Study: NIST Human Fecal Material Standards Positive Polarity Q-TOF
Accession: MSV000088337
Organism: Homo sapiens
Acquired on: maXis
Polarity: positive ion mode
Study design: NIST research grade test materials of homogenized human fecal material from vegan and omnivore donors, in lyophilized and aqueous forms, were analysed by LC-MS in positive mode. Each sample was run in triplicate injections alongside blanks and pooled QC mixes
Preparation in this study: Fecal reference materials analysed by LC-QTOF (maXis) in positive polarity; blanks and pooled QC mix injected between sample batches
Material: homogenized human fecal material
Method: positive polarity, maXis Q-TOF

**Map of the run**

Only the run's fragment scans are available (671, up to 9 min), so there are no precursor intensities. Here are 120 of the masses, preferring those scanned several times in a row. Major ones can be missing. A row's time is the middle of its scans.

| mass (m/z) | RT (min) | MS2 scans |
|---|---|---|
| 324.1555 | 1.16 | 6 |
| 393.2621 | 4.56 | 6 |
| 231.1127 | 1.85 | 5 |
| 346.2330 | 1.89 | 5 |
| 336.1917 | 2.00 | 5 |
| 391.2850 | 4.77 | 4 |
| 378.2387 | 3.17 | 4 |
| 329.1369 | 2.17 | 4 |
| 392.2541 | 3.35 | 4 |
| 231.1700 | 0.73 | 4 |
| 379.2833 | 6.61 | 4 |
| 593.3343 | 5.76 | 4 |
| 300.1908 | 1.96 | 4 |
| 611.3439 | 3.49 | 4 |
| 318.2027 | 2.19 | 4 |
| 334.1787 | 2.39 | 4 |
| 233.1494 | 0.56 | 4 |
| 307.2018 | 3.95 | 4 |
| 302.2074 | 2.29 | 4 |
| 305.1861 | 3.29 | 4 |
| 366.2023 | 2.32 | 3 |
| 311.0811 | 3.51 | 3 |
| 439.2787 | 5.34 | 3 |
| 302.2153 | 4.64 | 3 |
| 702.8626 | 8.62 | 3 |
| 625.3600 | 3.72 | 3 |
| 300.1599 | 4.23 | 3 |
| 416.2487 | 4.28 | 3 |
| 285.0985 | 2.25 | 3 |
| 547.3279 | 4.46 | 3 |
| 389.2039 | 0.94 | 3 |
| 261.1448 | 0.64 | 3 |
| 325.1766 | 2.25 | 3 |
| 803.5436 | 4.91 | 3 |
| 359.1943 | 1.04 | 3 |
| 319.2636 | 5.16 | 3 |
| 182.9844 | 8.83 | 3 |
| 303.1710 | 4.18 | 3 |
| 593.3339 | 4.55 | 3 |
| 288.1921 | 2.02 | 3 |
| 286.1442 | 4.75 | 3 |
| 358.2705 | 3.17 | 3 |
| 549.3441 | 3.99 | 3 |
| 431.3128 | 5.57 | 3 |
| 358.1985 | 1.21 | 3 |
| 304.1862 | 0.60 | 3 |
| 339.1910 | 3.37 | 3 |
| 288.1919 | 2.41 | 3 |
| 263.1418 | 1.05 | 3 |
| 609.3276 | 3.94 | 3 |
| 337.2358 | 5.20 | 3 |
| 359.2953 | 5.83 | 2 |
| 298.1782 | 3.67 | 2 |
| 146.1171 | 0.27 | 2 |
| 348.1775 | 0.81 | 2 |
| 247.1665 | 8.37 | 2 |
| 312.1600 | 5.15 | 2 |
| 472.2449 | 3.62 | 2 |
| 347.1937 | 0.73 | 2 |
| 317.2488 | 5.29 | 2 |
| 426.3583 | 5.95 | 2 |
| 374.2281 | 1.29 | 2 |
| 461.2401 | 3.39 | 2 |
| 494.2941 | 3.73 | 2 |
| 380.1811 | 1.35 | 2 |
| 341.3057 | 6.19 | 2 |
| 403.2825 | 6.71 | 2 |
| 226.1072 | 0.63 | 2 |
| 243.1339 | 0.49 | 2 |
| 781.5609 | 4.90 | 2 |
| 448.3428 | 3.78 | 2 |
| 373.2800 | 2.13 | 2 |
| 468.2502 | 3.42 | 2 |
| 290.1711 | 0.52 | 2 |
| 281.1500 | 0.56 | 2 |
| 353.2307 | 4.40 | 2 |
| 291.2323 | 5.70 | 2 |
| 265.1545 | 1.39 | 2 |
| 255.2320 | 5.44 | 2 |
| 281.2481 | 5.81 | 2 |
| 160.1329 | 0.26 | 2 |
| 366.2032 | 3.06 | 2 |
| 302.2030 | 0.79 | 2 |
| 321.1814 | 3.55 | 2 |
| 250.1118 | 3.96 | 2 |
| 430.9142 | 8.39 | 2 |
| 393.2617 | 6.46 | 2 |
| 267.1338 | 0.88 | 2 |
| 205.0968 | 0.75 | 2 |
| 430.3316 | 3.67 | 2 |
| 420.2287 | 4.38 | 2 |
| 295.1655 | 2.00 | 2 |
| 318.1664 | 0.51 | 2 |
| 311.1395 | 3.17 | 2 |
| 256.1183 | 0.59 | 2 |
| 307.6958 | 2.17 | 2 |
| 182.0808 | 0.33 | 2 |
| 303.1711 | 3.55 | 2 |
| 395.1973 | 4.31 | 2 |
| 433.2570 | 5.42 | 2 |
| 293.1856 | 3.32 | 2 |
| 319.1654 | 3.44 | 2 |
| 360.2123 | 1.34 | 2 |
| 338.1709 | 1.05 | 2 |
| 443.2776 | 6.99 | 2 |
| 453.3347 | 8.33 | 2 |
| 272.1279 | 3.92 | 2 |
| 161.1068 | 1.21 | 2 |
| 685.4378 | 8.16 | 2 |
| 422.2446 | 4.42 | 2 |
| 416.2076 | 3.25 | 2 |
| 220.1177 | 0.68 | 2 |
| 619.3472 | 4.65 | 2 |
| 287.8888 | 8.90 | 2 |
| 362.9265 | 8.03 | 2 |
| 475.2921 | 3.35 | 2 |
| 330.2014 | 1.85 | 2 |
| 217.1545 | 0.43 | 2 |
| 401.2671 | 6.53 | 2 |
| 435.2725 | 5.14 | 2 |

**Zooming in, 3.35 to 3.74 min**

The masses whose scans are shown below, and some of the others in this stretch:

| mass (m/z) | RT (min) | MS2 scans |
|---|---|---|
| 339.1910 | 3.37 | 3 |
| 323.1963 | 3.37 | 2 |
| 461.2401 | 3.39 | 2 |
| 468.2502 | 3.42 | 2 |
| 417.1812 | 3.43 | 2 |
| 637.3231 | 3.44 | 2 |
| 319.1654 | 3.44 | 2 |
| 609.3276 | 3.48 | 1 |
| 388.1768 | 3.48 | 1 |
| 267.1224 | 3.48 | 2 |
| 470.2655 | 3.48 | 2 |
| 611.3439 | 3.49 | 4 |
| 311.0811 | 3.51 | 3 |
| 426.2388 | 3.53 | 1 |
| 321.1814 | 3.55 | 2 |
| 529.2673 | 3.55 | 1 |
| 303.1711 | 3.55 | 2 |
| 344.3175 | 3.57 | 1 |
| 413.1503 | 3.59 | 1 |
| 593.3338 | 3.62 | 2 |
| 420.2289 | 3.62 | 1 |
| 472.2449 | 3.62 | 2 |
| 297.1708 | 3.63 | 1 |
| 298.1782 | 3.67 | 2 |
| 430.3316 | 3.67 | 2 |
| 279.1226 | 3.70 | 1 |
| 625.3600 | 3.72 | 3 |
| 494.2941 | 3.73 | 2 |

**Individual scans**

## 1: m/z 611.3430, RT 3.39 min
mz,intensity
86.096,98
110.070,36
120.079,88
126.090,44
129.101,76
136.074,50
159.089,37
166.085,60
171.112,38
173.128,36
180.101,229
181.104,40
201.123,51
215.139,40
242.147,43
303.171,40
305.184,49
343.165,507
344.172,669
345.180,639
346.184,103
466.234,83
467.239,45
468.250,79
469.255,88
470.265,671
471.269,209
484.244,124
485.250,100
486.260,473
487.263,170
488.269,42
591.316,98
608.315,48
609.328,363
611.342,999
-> Tentative composition C33H47N4O7+. This ion alone may not settle the call. (p = 0.89).
Peaks: m/z 86.096 C5H12N+; m/z 110.070 C5H8N3+; m/z 126.090 C7H12NO+; m/z 129.101 C6H13N2O+; m/z 166.085 C9H12NO2+; m/z 171.112 C8H15N2O2+; m/z 173.128 C8H17N2O2+; m/z 180.101 C10H14NO2+; m/z 201.123 C9H17N2O3+; m/z 215.139 C10H19N2O3+; m/z 242.147 C11H20N3O3+; m/z 305.184 C17H25N2O3+; m/z 344.172 C22H22N3O+; m/z 345.180 C19H25N2O4+; m/z 467.239 C28H35O6+; m/z 469.255 C28H37O6+; m/z 485.250 C28H37O7+; m/z 611.342 precursor

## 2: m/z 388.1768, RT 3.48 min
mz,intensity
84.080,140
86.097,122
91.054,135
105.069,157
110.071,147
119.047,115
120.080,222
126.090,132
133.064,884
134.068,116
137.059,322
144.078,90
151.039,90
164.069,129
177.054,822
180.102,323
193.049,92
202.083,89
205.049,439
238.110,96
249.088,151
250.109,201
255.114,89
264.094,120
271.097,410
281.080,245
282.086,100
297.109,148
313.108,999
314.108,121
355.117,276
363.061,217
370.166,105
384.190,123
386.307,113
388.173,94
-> Tentative composition C21H26NO6+. This scan alone may not settle the call. (p = 0.85).
Peaks: m/z 84.080 C5H10N+; m/z 86.097 C5H12N+; m/z 91.054 C7H7+; m/z 105.069 C8H9+; m/z 126.090 C7H12NO+; m/z 133.064 C9H9O+; m/z 137.059 C8H9O2+; m/z 151.039 C8H7O3+; m/z 164.069 C9H10NO2+; m/z 177.054 C10H9O3+; m/z 180.102 C10H14NO2+; m/z 193.049 C10H9O4+; m/z 205.049 C11H9O4+; m/z 255.114 C20H15+; m/z 271.097 C16H15O4+; m/z 370.166 C21H24NO5+ loss of H2O; m/z 388.173 precursor

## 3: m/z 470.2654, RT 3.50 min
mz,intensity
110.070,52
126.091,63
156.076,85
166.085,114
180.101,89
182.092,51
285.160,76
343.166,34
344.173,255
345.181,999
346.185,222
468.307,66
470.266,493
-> Tentative formulas, best first: C26H36N3O5+, score 0.19. Fragments with one fitting formula: 110.070 C5H8N3+.

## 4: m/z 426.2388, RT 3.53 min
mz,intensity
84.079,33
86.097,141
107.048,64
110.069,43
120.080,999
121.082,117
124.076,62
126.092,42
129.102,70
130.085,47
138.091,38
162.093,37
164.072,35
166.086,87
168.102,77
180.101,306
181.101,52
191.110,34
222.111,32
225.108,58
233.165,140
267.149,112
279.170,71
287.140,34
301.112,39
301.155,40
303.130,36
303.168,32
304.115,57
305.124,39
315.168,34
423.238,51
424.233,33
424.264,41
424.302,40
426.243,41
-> Tentatively Leu-Phe-Phe, CC(C)CC(N)C(=O)NC(Cc1ccccc1)C(=O)NC(Cc1ccccc1)C(=O)O or a related isomer (C24H31N3O4, [M+H]+). (p = 0.51). Class: Polypeptides.
Ranked candidates for C24H31N3O4 [M+H]+: Leu-Phe-Phe, CC(C)CC(N)C(=O)NC(Cc1ccccc1)C(=O)NC(Cc1ccccc1)C(=O)O (10%); Ile-Phe-Phe, CCC(C)C(N)C(=O)NC(Cc1ccccc1)C(=O)NC(Cc1ccccc1)C(=O)O (4%); not listed (86%)
Peaks: m/z 86.097 C5H12N+; m/z 107.048 C7H7O+; m/z 124.076 C7H10NO+; m/z 126.092 C7H12NO+; m/z 129.102 C6H13N2O+; m/z 130.085 C6H12NO2+; m/z 166.086 C9H12NO2+; m/z 168.102 C9H14NO2+; m/z 180.101 C10H14NO2+; m/z 181.101 C14H13+; m/z 233.165 C14H21N2O+; m/z 267.149 C17H19N2O+; m/z 279.170 C15H23N2O3+

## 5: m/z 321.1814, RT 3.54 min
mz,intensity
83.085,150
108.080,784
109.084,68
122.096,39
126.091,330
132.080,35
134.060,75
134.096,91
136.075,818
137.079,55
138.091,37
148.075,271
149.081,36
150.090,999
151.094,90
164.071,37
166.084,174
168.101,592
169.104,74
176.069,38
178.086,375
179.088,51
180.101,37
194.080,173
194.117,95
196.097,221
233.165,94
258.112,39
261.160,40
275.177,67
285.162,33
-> C17H25N2O4+; most likely C17H24N2O4 as [M+H]+. No structure assigned. This scan alone may not settle the call. (p = 0.84).
Peaks: m/z 83.085 C6H11+; m/z 108.080 C7H10N+; m/z 126.091 C7H12NO+; m/z 134.060 C8H8NO+; m/z 134.096 C9H12N+; m/z 136.075 C8H10NO+; m/z 148.075 C9H10NO+; m/z 150.090 C9H12NO+; m/z 166.084 C9H12NO2+; m/z 168.101 C9H14NO2+; m/z 178.086 C10H12NO2+; m/z 194.080 C10H12NO3+; m/z 194.117 C11H16NO2+; m/z 196.097 C10H14NO3+; m/z 233.165 C14H21N2O+ loss of C3H4O3

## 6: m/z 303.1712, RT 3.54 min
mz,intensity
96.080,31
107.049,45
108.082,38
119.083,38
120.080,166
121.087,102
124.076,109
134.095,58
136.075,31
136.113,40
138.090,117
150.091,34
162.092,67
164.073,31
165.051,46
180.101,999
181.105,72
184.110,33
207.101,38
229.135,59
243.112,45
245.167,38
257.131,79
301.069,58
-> Appears at about the same time as scan 5, and the two masses fit one molecule, C17H24N2O4, as [M+H]+ there and [M+H-H2O]+ here. So this ion is probably C17H23N2O3+.
Peaks: m/z 107.049 C7H7O+; m/z 124.076 C7H10NO+; m/z 134.095 C9H12N+; m/z 138.090 C8H12NO+; m/z 162.092 C10H12NO+; m/z 180.101 C10H14NO2+; m/z 243.112 C14H15N2O2+ loss of C3H8O

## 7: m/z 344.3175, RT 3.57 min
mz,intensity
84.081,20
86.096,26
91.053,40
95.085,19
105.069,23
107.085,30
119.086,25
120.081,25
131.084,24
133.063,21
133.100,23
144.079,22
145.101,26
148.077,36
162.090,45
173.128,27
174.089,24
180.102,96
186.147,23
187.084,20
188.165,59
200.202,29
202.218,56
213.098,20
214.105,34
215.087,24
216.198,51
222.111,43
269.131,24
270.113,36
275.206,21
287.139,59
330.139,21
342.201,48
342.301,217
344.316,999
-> Tentative composition C20H42NO3+. This scan alone may not settle the call.

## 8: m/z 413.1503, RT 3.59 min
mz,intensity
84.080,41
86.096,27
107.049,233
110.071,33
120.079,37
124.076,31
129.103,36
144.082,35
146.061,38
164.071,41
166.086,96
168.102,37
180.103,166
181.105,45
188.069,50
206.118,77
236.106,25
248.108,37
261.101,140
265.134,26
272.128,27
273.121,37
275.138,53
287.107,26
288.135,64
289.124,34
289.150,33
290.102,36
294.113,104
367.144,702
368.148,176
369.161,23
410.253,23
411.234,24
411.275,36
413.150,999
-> Tentative composition C25H21N2O4+. (p = 0.54).
Peaks: m/z 84.080 C5H10N+; m/z 107.049 C7H7O+; m/z 124.076 C7H10NO+; m/z 164.071 C9H10NO2+; m/z 166.086 C9H12NO2+; m/z 188.069 C11H10NO2+; m/z 261.101 C17H13N2O+; m/z 367.144 C24H19N2O2+ loss of CH2O2; m/z 413.150 precursor

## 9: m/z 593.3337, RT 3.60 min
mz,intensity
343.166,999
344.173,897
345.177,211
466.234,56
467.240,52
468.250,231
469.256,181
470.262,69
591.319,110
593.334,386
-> C33H45N4O6+; most likely C33H44N4O6 as [M+H]+. No structure assigned. (p = 0.88).
Ranked candidates for C33H44N4O6 [M+H]+: CCC1=C(C)C(=O)NC1CC1=NC(=Cc2[nH]c(CC3NC(=O)C(CC)C3C)c(C)c2CCC(=O)O)C(CCC(=O)O)=C1C (in silico) (12%); CCC=C(C)C(Cc1[nH]c(C=C2N=C(CC3NC(=O)C(C)=C3CC)C(C)=C2CCC(=O)O)c(CCC(=O)O)c1C)NC=O (4%); not listed (84%)
Peaks: m/z 344.173 C22H22N3O+; m/z 467.240 C28H35O6+; m/z 469.256 C28H37O6+; m/z 593.334 precursor

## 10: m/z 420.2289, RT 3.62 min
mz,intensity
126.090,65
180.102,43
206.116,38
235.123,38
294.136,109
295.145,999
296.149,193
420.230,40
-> Tentative composition C25H30N3O3+. (p = 0.71).
Peaks: m/z 126.090 C7H12NO+; m/z 294.136 C18H18N2O2+•; m/z 295.145 C18H19N2O2+; m/z 420.230 precursor

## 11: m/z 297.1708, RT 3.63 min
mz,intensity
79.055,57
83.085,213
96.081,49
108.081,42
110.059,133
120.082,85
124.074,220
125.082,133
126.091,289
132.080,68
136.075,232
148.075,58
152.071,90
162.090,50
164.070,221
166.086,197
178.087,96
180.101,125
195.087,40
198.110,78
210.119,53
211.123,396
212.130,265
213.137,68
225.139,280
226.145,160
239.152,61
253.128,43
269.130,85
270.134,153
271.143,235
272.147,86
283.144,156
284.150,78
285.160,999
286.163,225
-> Fragments with one fitting formula: 132.080 C9H10N+, 83.085 C6H11+.

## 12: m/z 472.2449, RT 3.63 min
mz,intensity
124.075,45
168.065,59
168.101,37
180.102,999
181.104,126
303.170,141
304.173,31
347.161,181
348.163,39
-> Tentative formulas, best first: C25H34N3O6+, score 0.19.

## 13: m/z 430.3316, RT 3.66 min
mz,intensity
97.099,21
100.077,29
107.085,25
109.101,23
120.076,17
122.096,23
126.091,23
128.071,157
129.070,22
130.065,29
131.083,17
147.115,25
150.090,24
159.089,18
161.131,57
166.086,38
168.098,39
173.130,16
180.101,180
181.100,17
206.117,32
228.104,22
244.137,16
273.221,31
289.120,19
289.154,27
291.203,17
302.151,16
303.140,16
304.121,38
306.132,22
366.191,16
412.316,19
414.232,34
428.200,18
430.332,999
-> Ion formula C27H44NO3+; adduct and structure open. This scan alone may not settle the call. (p = 0.93).
Peaks: m/z 107.085 C8H11+; m/z 109.101 C8H13+; m/z 122.096 C8H12N+; m/z 126.091 C7H12NO+; m/z 128.071 C6H10NO2+; m/z 129.070 C10H9+; m/z 130.065 C9H8N+; m/z 161.131 C12H17+; m/z 166.086 C9H12NO2+; m/z 180.101 C10H14NO2+; m/z 181.100 C14H13+; m/z 206.117 C12H16NO2+; m/z 273.221 C19H29O+

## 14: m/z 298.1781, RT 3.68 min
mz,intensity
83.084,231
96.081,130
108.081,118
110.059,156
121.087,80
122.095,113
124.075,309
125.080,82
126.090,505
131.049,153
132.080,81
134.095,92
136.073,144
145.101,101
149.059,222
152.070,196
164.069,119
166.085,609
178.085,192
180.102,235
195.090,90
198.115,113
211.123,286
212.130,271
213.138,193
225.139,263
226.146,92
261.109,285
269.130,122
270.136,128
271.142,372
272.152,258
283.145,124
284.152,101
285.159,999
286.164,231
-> Fragments with one fitting formula: 152.070 C8H10NO2+, 145.101 C11H13+, 132.080 C9H10N+, 108.081 C7H10N+, 96.081 C6H10N+, 83.084 C6H11+.

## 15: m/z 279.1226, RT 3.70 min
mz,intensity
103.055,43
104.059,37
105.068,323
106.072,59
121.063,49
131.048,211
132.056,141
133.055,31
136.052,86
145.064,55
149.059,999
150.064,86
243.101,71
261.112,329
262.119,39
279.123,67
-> C15H19O5+; most likely C15H18O5 as [M+H]+. No structure assigned. (p = 0.86).
Ranked candidates for C15H18O5 [M+H]+: CC(CC(=O)CC(C)c1ccc(C(=O)O)cc1)C(=O)O (in silico) (15%); not listed (85%)
Peaks: m/z 105.068 C8H9+; m/z 131.048 C9H7O+; m/z 132.056 C9H8O+•; m/z 145.064 C10H9O+; m/z 149.059 C9H9O2+; m/z 243.101 C15H15O3+ loss of 2 H2O; m/z 261.112 C15H17O4+ loss of H2O; m/z 279.123 precursor

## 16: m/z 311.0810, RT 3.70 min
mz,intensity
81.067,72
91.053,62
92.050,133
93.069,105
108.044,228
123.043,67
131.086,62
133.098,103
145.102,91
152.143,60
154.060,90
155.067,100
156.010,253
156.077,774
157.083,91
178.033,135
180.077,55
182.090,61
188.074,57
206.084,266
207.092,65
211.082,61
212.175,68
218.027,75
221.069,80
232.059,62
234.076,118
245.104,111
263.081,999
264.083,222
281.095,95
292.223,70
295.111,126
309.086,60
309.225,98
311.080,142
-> Ion formula C12H15N4O4S+; adduct and structure open.

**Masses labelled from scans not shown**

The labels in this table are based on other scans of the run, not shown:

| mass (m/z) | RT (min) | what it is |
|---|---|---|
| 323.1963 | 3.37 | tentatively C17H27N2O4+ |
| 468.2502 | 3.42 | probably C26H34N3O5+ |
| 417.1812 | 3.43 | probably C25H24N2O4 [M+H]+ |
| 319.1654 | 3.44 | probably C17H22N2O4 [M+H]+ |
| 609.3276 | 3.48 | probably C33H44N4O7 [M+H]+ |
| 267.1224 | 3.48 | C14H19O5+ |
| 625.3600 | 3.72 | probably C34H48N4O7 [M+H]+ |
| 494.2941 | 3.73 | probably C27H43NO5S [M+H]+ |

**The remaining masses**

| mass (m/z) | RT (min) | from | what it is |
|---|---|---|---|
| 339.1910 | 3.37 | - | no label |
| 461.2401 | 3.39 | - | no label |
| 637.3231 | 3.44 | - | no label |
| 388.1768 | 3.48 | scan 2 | tentatively C21H26NO6+ |
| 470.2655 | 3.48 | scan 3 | no label |
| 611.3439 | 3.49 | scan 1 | tentatively C33H47N4O7+ |
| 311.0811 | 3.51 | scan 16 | probably C12H15N4O4S+ |
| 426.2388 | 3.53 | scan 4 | tentatively Leu-Phe-Phe or an isomer, C24H31N3O4 [M+H]+ |
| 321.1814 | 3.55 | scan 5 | probably C17H24N2O4 [M+H]+ |
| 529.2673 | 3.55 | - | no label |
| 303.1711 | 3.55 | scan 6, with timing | probably [M+H-H2O]+ of the molecule that gives 321.1814 (C17H24N2O4) |
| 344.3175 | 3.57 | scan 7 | tentatively C20H42NO3+ |
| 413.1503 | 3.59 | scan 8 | tentatively C25H21N2O4+ |
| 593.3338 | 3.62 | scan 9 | probably C33H44N4O6 [M+H]+ |
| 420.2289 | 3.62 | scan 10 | tentatively C25H30N3O3+ |
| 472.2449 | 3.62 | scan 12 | no label |
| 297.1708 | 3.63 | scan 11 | no label |
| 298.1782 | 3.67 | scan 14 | no label |
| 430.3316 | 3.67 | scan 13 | probably C27H44NO3+ |
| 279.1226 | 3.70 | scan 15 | probably C15H18O5 [M+H]+ |

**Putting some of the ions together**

- At 3.55 min, 2 masses probably come from one molecule, C17H24N2O4: 321.1814 [M+H]+ and 303.1711 [M+H-H2O]+.